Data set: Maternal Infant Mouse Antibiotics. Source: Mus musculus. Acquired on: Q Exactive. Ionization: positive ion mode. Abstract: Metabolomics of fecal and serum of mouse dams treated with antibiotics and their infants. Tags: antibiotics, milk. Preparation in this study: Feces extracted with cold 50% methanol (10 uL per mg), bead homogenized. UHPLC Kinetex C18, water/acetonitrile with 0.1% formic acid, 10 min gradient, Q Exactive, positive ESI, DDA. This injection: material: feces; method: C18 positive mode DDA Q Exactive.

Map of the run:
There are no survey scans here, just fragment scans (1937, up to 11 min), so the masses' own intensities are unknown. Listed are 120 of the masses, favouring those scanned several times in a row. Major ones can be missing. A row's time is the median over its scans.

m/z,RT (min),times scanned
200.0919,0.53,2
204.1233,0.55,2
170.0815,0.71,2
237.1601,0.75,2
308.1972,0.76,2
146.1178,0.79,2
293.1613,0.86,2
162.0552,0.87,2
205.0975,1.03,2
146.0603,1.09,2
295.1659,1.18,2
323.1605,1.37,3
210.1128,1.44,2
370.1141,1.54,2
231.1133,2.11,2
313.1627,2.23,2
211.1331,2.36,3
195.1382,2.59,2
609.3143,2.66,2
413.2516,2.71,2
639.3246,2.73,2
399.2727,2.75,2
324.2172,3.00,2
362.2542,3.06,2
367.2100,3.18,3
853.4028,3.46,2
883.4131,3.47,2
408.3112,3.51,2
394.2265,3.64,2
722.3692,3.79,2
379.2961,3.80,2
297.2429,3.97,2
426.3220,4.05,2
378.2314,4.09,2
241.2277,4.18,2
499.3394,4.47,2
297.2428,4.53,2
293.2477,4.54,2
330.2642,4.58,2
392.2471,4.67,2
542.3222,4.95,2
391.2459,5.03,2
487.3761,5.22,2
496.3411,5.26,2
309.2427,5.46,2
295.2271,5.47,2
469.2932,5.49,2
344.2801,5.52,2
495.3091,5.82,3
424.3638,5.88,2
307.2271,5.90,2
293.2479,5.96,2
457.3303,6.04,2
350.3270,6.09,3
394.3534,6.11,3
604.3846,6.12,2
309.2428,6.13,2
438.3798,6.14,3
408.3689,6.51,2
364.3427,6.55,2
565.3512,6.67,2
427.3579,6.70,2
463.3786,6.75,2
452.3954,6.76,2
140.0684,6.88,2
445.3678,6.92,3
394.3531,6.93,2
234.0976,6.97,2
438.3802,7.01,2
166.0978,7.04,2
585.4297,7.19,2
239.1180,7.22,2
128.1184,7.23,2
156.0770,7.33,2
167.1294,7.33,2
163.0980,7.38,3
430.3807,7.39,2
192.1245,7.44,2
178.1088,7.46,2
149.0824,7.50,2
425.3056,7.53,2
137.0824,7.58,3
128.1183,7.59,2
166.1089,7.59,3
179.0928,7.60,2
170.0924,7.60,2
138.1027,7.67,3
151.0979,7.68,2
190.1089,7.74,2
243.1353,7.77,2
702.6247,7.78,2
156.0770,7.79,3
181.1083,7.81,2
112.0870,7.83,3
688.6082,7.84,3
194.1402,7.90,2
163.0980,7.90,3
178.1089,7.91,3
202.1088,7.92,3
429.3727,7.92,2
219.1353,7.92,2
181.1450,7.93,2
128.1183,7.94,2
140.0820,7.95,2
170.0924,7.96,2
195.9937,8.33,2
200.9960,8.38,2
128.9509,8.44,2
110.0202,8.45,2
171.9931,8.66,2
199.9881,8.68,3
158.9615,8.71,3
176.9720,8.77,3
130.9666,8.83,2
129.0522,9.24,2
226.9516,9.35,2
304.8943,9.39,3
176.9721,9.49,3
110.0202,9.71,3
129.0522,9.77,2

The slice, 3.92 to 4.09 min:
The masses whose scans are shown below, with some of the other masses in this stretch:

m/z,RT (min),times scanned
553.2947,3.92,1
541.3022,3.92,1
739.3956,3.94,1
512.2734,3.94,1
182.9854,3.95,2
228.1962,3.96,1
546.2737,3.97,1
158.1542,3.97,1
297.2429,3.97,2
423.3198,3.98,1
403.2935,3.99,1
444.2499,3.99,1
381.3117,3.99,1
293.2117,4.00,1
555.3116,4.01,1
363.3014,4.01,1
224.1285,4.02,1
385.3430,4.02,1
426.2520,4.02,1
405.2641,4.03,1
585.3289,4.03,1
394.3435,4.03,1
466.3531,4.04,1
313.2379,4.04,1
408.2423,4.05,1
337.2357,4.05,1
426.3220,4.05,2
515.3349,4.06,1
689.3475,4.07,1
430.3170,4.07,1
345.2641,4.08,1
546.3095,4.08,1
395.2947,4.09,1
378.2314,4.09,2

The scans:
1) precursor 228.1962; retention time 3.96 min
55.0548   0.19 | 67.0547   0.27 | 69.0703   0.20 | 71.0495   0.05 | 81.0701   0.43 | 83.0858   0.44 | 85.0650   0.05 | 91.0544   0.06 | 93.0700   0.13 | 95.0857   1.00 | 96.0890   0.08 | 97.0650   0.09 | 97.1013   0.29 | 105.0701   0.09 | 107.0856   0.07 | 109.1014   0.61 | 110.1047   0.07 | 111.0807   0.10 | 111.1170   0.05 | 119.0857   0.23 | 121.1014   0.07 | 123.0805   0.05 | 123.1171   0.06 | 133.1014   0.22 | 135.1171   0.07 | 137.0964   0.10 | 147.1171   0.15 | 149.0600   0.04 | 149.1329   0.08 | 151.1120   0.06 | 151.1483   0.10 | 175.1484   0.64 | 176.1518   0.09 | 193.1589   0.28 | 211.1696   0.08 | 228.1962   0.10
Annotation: Composition C13H26NO2+; not identified further. Estimated probability 1.00. Class: Fatty Acyls.
Peak assignments: 55.0548: C4H7+ | 67.0547: C5H7+ | 69.0703: C5H9+ | 71.0495: C4H7O+ | 81.0701: C6H9+ | 83.0858: C6H11+ | 85.0650: C5H9O+ | 91.0544: C7H7+ | 93.0700: C7H9+ | 95.0857: C7H11+ | 97.0650: C6H9O+ | 97.1013: C7H13+ | 105.0701: C8H9+ | 107.0856: C8H11+ | 109.1014: C8H13+ | 111.0807: C7H11O+ | 111.1170: C8H15+ | 119.0857: C9H11+ | 121.1014: C9H13+ | 123.0805: C8H11O+ | 123.1171: C9H15+ | 133.1014: C10H13+ | 135.1171: C10H15+ | 147.1171: C11H15+ | 149.1329: C11H17+ | 151.1120: C10H15O+ | 151.1483: C11H19+ (loss of C2H7NO2) | 175.1484: C13H19+ (loss of 2 H2O + NH3) | 193.1589: C13H21O+ (loss of H2O + NH3) | 211.1696: C13H23O2+ (loss of NH3) | 228.1962: C13H26NO2+ precursor

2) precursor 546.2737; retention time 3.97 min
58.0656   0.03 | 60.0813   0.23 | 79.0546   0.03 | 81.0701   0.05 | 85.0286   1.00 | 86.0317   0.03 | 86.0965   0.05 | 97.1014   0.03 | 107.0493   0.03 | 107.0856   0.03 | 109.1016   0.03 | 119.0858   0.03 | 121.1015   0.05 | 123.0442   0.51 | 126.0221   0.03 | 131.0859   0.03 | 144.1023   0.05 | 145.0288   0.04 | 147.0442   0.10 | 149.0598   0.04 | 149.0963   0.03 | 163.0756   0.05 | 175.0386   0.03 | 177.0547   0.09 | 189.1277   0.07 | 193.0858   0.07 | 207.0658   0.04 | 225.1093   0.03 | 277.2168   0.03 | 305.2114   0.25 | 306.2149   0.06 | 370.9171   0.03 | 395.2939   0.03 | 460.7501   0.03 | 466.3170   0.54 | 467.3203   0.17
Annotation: Likely formula C26H43NO9S ([M+H]+, ion C26H44NO9S+). Estimated probability 0.93.
Peak assignments: 60.0813: C3H10N+ | 81.0701: C6H9+ | 85.0286: C4H5O2+ | 86.0965: C5H12N+ | 121.1015: C9H13+ | 123.0442: C7H7O2+ | 144.1023: C7H14NO2+ | 147.0442: C9H7O2+ | 163.0756: C10H11O2+ | 177.0547: C10H9O3+ | 189.1277: C13H17O+ | 193.0858: C11H13O3+ | 305.2114: C19H29O3+ | 466.3170: C26H44NO6+ (loss of SO3)
Chance of each structure for C26H43NO9S [M+H]+: C[N+](C)(C)CC(CC(=O)[O-])OC(=O)CCCCCCCCCCCCc1cc(O)cc(OS(=O)(=O)O)c1 (in silico): 0.22 | other: 0.78

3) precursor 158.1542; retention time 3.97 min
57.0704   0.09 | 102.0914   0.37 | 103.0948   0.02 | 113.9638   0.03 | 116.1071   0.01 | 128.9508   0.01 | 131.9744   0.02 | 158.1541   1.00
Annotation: Likely formula C9H19NO ([M+H]+, ion C9H20NO+). Estimated probability 0.97.
Peak assignments: 57.0704: C4H9+ | 102.0914: C5H12NO+ (loss of C4H8) | 158.1541: C9H20NO+ precursor

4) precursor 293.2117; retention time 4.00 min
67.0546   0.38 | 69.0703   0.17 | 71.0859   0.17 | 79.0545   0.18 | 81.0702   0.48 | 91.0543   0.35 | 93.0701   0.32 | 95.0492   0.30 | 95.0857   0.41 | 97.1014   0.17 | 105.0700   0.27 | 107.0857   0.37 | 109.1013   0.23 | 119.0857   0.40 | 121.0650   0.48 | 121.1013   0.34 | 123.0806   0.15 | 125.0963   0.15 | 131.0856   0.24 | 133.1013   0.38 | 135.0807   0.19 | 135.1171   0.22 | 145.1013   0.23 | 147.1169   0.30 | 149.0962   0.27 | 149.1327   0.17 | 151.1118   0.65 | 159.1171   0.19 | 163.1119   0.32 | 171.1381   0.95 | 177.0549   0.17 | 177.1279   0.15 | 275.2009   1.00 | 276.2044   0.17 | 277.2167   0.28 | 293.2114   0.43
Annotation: Composition C18H29O3+; not identified further. Estimated probability 1.00.
Peak assignments: 67.0546: C5H7+ | 69.0703: C5H9+ | 71.0859: C5H11+ | 79.0545: C6H7+ | 81.0702: C6H9+ | 91.0543: C7H7+ | 93.0701: C7H9+ | 95.0492: C6H7O+ | 95.0857: C7H11+ | 97.1014: C7H13+ | 105.0700: C8H9+ | 107.0857: C8H11+ | 109.1013: C8H13+ | 119.0857: C9H11+ | 121.0650: C8H9O+ | 121.1013: C9H13+ | 123.0806: C8H11O+ | 125.0963: C8H13O+ | 131.0856: C10H11+ | 133.1013: C10H13+ | 135.0807: C9H11O+ | 135.1171: C10H15+ | 145.1013: C11H13+ | 147.1169: C11H15+ | 149.0962: C10H13O+ | 149.1327: C11H17+ | 151.1118: C10H15O+ | 159.1171: C12H15+ | 163.1119: C11H15O+ | 171.1381: C10H19O2+ | 177.1279: C12H17O+ | 275.2009: C18H27O2+ (loss of H2O) | 293.2114: C18H29O3+ precursor

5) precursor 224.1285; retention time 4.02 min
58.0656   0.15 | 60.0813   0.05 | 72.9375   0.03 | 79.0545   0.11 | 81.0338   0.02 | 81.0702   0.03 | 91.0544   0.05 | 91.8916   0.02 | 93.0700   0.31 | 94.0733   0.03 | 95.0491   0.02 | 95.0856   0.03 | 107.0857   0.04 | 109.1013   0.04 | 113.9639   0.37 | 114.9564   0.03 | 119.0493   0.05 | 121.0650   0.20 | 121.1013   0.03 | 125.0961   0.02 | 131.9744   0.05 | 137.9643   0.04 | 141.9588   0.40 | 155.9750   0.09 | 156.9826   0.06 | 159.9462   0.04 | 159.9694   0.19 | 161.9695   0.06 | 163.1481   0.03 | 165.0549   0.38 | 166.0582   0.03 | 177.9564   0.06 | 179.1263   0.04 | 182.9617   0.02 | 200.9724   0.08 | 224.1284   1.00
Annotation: Composition C12H18NO3+; not identified further.

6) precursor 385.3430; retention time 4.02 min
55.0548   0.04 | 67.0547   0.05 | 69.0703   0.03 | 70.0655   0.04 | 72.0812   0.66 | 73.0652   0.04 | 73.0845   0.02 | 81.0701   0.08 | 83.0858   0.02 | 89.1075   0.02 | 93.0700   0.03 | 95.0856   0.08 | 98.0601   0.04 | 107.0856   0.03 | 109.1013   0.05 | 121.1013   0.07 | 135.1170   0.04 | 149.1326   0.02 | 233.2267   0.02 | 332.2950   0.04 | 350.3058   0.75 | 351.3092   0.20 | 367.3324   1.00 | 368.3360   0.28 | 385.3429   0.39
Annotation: Likely formula C22H44N2O3 ([M+H]+, ion C22H45N2O3+). Estimated probability 0.98.
Peak assignments: 67.0547: C5H7+ | 70.0655: C4H8N+ | 72.0812: C4H10N+ | 73.0652: C4H9O+ | 81.0701: C6H9+ | 95.0856: C7H11+ | 109.1013: C8H13+ | 121.1013: C9H13+ | 135.1170: C10H15+ | 350.3058: C22H40NO2+ (loss of H2O + NH3) | 367.3324: C22H43N2O2+ (loss of H2O) | 385.3429: C22H45N2O3+ precursor

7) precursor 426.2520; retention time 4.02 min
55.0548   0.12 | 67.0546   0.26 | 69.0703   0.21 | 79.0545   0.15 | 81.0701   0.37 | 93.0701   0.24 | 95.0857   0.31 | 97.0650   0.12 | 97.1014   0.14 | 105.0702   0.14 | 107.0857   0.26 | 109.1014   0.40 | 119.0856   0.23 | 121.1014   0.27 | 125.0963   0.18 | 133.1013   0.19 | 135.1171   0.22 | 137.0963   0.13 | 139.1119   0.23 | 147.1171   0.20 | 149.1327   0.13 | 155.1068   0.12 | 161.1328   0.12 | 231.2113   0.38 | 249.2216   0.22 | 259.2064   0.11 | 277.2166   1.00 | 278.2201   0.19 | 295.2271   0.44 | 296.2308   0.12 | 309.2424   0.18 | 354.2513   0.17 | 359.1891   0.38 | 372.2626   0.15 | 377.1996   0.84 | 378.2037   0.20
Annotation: Likely formula C19H36O7S ([M+NH4]+, ion C19H40NO7S+). Estimated probability 0.76.
Peak assignments: 55.0548: C4H7+ | 67.0546: C5H7+ | 69.0703: C5H9+ | 79.0545: C6H7+ | 81.0701: C6H9+ | 93.0701: C7H9+ | 95.0857: C7H11+ | 97.0650: C6H9O+ | 97.1014: C7H13+ | 105.0702: C8H9+ | 107.0857: C8H11+ | 109.1014: C8H13+ | 119.0856: C9H11+ | 121.1014: C9H13+ | 125.0963: C8H13O+ | 133.1013: C10H13+ | 135.1171: C10H15+ | 137.0963: C9H13O+ | 139.1119: C9H15O+ | 147.1171: C11H15+ | 149.1327: C11H17+ | 155.1068: C9H15O2+ | 161.1328: C12H17+ | 231.2113: C17H27+ | 249.2216: C17H29O+ | 259.2064: C18H27O+ | 277.2166: C18H29O2+ | 295.2271: C18H31O3+ | 359.1891: C18H31O5S+ | 377.1996: C18H33O6S+

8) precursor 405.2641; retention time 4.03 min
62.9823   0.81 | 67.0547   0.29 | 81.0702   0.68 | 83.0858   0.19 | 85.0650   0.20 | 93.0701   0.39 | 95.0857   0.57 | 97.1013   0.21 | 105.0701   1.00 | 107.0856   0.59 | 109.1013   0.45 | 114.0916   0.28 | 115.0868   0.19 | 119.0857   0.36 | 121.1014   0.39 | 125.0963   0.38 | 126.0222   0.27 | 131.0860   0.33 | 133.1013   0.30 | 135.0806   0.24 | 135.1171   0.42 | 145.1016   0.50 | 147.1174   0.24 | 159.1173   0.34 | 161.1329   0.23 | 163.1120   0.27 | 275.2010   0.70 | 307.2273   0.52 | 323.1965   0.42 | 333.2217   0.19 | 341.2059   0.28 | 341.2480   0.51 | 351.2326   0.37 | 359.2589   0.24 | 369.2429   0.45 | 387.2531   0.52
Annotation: Composition C24H37O5+; not identified further. Estimated probability 0.99. Class: Steroids and steroid derivatives.
Peak assignments: 67.0547: C5H7+ | 81.0702: C6H9+ | 83.0858: C6H11+ | 85.0650: C5H9O+ | 93.0701: C7H9+ | 95.0857: C7H11+ | 97.1013: C7H13+ | 105.0701: C8H9+ | 107.0856: C8H11+ | 109.1013: C8H13+ | 119.0857: C9H11+ | 121.1014: C9H13+ | 125.0963: C8H13O+ | 131.0860: C10H11+ | 133.1013: C10H13+ | 135.0806: C9H11O+ | 135.1171: C10H15+ | 145.1016: C11H13+ | 147.1174: C11H15+ | 159.1173: C12H15+ | 161.1329: C12H17+ | 163.1120: C11H15O+ | 275.2010: C18H27O2+ | 307.2273: C19H31O3+ (loss of C5H6O2) | 333.2217: C24H29O+ | 341.2480: C23H33O2+ (loss of CH2O2 + H2O) | 351.2326: C24H31O2+ (loss of 3 H2O) | 359.2589: C23H35O3+ (loss of CH2O2) | 369.2429: C24H33O3+ (loss of 2 H2O) | 387.2531: C24H35O4+ (loss of H2O)

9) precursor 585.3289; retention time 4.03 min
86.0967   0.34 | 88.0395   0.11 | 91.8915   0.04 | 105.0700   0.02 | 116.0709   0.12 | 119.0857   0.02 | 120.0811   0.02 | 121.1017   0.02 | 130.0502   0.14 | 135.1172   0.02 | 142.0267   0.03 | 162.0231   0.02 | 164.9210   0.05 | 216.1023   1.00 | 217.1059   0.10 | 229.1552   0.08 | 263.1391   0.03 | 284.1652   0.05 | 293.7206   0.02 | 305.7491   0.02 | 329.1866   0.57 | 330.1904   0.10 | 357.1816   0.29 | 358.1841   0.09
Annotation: By mass alone: 130.0502 C5H8NO3+, 116.0709 C5H10NO2+, 88.0395 C3H6NO2+, 86.0967 C5H12N+. Possible markers: 86.0967 (leucine or isoleucine immonium). Ranked ion formulas (unconfirmed): C31H45N4O7+, score 0.22. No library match.

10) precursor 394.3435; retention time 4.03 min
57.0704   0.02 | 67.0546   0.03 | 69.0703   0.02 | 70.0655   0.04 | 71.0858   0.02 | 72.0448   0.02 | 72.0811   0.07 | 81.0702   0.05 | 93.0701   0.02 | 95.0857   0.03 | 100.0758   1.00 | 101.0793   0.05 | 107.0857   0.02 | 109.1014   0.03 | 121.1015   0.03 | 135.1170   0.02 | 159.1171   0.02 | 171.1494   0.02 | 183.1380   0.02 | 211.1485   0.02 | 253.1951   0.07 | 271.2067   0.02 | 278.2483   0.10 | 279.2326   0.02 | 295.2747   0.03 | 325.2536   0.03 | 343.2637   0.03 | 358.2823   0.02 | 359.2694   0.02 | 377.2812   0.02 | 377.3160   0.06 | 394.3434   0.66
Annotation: Best ion formula, uncertain: C23H44N3O2+. Estimated probability 0.64.
Peak assignments: 72.0811: C4H10N+ | 81.0702: C6H9+ | 100.0758: C5H10NO+ | 278.2483: C18H32NO+ | 377.3160: C23H41N2O2+ (loss of NH3) | 394.3434: C23H44N3O2+ precursor
Chance of each structure for C23H43N3O2 [M+H]+: CCCCCC=CCC=CCCCC(=O)NCCCCNCCCNC(C)=O (in silico): 0.12 | other: 0.88

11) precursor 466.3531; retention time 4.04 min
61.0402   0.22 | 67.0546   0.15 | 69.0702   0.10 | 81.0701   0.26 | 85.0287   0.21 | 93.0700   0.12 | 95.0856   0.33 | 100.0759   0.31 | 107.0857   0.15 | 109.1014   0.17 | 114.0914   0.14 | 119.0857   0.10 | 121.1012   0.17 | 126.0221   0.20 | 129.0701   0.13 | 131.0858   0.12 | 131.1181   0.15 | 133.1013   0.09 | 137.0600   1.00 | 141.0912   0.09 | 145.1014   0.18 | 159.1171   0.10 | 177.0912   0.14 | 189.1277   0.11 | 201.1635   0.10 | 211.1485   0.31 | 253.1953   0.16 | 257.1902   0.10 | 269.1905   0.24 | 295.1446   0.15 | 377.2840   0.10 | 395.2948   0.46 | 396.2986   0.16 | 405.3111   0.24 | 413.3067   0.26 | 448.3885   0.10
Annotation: Composition C27H48NO5+; not identified further. Estimated probability 0.95. Class: Steroids and steroid derivatives.
Peak assignments: 67.0546: C5H7+ | 69.0702: C5H9+ | 81.0701: C6H9+ | 85.0287: C4H5O2+ | 93.0700: C7H9+ | 95.0856: C7H11+ | 107.0857: C8H11+ | 109.1014: C8H13+ | 119.0857: C9H11+ | 121.1012: C9H13+ | 129.0701: C10H9+ | 131.0858: C10H11+ | 133.1013: C10H13+ | 137.0600: C8H9O2+ | 141.0912: C8H13O2+ | 145.1014: C11H13+ | 159.1171: C12H15+ | 177.0912: C11H13O2+ | 189.1277: C13H17O+ | 201.1635: C15H21+ | 211.1485: C16H19+ | 253.1953: C19H25+ | 377.2840: C27H37O+ | 395.2948: C27H39O2+ | 413.3067: C27H41O3+ (loss of 2 H2O + NH3)

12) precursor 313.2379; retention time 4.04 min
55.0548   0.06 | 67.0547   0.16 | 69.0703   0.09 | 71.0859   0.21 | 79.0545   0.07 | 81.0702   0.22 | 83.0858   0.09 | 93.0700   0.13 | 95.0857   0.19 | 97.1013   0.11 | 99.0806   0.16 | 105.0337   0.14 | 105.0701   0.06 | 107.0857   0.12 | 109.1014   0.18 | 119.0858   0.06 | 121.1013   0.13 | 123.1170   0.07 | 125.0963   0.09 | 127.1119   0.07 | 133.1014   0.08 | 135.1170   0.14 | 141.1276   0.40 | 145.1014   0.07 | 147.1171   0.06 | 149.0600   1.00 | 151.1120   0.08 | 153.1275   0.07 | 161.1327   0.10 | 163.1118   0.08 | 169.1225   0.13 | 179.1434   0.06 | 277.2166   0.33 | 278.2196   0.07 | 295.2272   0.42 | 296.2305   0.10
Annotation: Likely formula C18H32O4 ([M+H]+, ion C18H33O4+). Estimated probability 0.80.
Peak assignments: 55.0548: C4H7+ | 67.0547: C5H7+ | 69.0703: C5H9+ | 71.0859: C5H11+ | 79.0545: C6H7+ | 81.0702: C6H9+ | 83.0858: C6H11+ | 93.0700: C7H9+ | 95.0857: C7H11+ | 97.1013: C7H13+ | 99.0806: C6H11O+ | 105.0337: C7H5O+ | 105.0701: C8H9+ | 107.0857: C8H11+ | 109.1014: C8H13+ | 119.0858: C9H11+ | 121.1013: C9H13+ | 123.1170: C9H15+ | 125.0963: C8H13O+ | 127.1119: C8H15O+ | 133.1014: C10H13+ | 135.1170: C10H15+ | 141.1276: C9H17O+ | 145.1014: C11H13+ | 147.1171: C11H15+ | 149.0600: C9H9O2+ | 151.1120: C10H15O+ | 153.1275: C10H17O+ | 161.1327: C12H17+ | 163.1118: C11H15O+ | 169.1225: C10H17O2+ | 179.1434: C12H19O+ | 277.2166: C18H29O2+ (loss of 2 H2O) | 295.2272: C18H31O3+ (loss of H2O)

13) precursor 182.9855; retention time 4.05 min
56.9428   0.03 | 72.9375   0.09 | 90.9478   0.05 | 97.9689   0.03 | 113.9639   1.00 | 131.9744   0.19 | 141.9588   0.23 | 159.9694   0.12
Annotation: Likely inorganic or metal-containing ion. Estimated probability 0.80.

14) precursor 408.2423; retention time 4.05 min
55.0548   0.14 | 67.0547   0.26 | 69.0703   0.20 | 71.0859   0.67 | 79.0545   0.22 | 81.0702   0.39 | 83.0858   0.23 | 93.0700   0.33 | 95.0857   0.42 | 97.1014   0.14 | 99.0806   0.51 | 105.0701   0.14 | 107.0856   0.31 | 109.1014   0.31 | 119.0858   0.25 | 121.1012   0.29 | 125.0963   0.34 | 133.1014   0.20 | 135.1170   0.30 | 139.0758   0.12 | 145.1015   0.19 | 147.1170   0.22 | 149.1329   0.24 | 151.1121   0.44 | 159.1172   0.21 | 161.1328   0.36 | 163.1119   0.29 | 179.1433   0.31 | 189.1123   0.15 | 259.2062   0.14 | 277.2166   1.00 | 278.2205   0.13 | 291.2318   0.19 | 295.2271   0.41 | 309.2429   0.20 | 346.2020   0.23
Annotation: Ranked ion formulas (unconfirmed): C19H38NO6S+, score 0.76. If C19H38NO6S+: assigned product ions: 309.2429 C19H33O3+, 295.2271 C18H31O3+, 277.2166 C18H29O2+, 259.2062 C18H27O+, 189.1123 C9H17O4+, 179.1433 C12H19O+, 163.1119 C11H15O+, 161.1328 C12H17+, 159.1172 C12H15+, 151.1121 C10H15O+, 149.1329 C11H17+, 147.1170 C11H15+, 145.1015 C11H13+, 139.0758 C8H11O2+, 135.1170 C10H15+, 133.1014 C10H13+, 125.0963 C8H13O+, 121.1012 C9H13+, 119.0858 C9H11+, 109.1014 C8H13+, 107.0856 C8H11+, 105.0701 C8H9+, 99.0806 C6H11O+, 97.1014 C7H13+, 95.0857 C7H11+, 93.0700 C7H9+, 83.0858 C6H11+, 81.0702 C6H9+, 79.0545 C6H7+, 71.0859 C5H11+, 69.0703 C5H9+, 67.0547 C5H7+, 55.0548 C4H7+. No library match.

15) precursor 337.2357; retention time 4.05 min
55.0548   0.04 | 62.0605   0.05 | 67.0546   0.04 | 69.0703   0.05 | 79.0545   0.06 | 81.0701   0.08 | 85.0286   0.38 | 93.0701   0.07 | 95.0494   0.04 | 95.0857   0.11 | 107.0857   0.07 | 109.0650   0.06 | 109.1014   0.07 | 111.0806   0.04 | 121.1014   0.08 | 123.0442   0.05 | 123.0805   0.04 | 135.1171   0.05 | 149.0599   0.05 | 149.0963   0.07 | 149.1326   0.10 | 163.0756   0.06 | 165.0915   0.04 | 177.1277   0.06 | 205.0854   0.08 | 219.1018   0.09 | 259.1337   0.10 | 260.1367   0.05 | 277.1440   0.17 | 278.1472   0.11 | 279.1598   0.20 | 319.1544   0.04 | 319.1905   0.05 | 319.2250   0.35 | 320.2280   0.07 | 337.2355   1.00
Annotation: Precursor loses H2O to 319.2250. By mass alone: 149.1326 C11H17+, 149.0963 C10H13O+, 135.1171 C10H15+, 123.0805 C8H11O+, 123.0442 C7H7O2+, 121.1014 C9H13+, 111.0806 C7H11O+, 109.1014 C8H13+, 109.0650 C7H9O+, 107.0857 C8H11+, 95.0857 C7H11+, 95.0494 C6H7O+, 93.0701 C7H9+, 85.0286 C4H5O2+, 81.0701 C6H9+, 79.0545 C6H7+, 69.0703 C5H9+, 67.0546 C5H7+, 62.0605 C2H8NO+, 55.0548 C4H7+. Formula: undetermined. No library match.

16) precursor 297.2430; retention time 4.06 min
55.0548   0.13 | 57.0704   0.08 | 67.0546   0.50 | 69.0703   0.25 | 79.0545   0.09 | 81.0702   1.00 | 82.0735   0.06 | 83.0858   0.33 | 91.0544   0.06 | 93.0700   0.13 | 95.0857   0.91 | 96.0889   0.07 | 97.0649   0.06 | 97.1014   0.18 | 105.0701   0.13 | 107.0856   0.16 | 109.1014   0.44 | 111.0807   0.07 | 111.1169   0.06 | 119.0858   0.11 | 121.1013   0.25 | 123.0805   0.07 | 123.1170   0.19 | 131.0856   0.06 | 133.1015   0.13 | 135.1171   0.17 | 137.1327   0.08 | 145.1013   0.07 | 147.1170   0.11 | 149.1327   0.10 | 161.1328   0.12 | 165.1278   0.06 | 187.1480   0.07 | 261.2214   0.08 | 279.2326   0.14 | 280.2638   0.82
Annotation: A weak lead: FA 18:1;O2, C18H34O4, [M+H-H2O]+. Estimated probability 0.54.
Peak assignments: 55.0548: C4H7+ | 57.0704: C4H9+ | 67.0546: C5H7+ | 69.0703: C5H9+ | 79.0545: C6H7+ | 81.0702: C6H9+ | 83.0858: C6H11+ | 91.0544: C7H7+ | 93.0700: C7H9+ | 95.0857: C7H11+ | 97.0649: C6H9O+ | 97.1014: C7H13+ | 105.0701: C8H9+ | 107.0856: C8H11+ | 109.1014: C8H13+ | 111.0807: C7H11O+ | 111.1169: C8H15+ | 119.0858: C9H11+ | 121.1013: C9H13+ | 123.0805: C8H11O+ | 123.1170: C9H15+ | 131.0856: C10H11+ | 133.1015: C10H13+ | 135.1171: C10H15+ | 137.1327: C10H17+ | 145.1013: C11H13+ | 147.1170: C11H15+ | 149.1327: C11H17+ | 161.1328: C12H17+ | 165.1278: C11H17O+ | 261.2214: C18H29O+ (loss of 2 H2O) | 279.2326: C18H31O2+ (loss of H2O)

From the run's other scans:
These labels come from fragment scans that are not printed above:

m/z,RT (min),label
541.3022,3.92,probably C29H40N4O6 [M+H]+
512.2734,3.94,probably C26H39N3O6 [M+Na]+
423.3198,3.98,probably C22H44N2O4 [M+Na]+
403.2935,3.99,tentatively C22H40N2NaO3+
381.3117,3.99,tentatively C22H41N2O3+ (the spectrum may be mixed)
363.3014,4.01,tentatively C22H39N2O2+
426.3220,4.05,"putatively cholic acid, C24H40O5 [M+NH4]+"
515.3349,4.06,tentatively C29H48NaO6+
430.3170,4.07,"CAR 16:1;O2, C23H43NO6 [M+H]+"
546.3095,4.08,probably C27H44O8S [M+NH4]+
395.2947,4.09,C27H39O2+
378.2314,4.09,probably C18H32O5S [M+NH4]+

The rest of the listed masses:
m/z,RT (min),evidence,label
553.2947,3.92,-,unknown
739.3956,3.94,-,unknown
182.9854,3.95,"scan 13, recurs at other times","probably an inorganic or metal-containing ion (perhaps background, or a peak's tail)"
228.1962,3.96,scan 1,C13H26NO2+
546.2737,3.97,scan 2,probably C26H43NO9S [M+H]+
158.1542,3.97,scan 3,probably C9H19NO [M+H]+
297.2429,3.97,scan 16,"tentatively FA 18:1;O2, C18H34O4 [M+H-H2O]+"
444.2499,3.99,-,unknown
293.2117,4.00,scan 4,C18H29O3+
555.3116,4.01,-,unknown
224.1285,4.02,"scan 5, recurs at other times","probably C12H18NO3+ (perhaps background, or a peak's tail)"
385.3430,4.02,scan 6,probably C22H44N2O3 [M+H]+
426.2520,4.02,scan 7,probably C19H36O7S [M+NH4]+
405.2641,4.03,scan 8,C24H37O5+
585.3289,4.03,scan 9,unknown
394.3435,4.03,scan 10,tentatively C23H44N3O2+
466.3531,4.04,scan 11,C27H48NO5+
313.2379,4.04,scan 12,probably C18H32O4 [M+H]+
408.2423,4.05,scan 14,unknown
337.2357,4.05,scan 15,unknown
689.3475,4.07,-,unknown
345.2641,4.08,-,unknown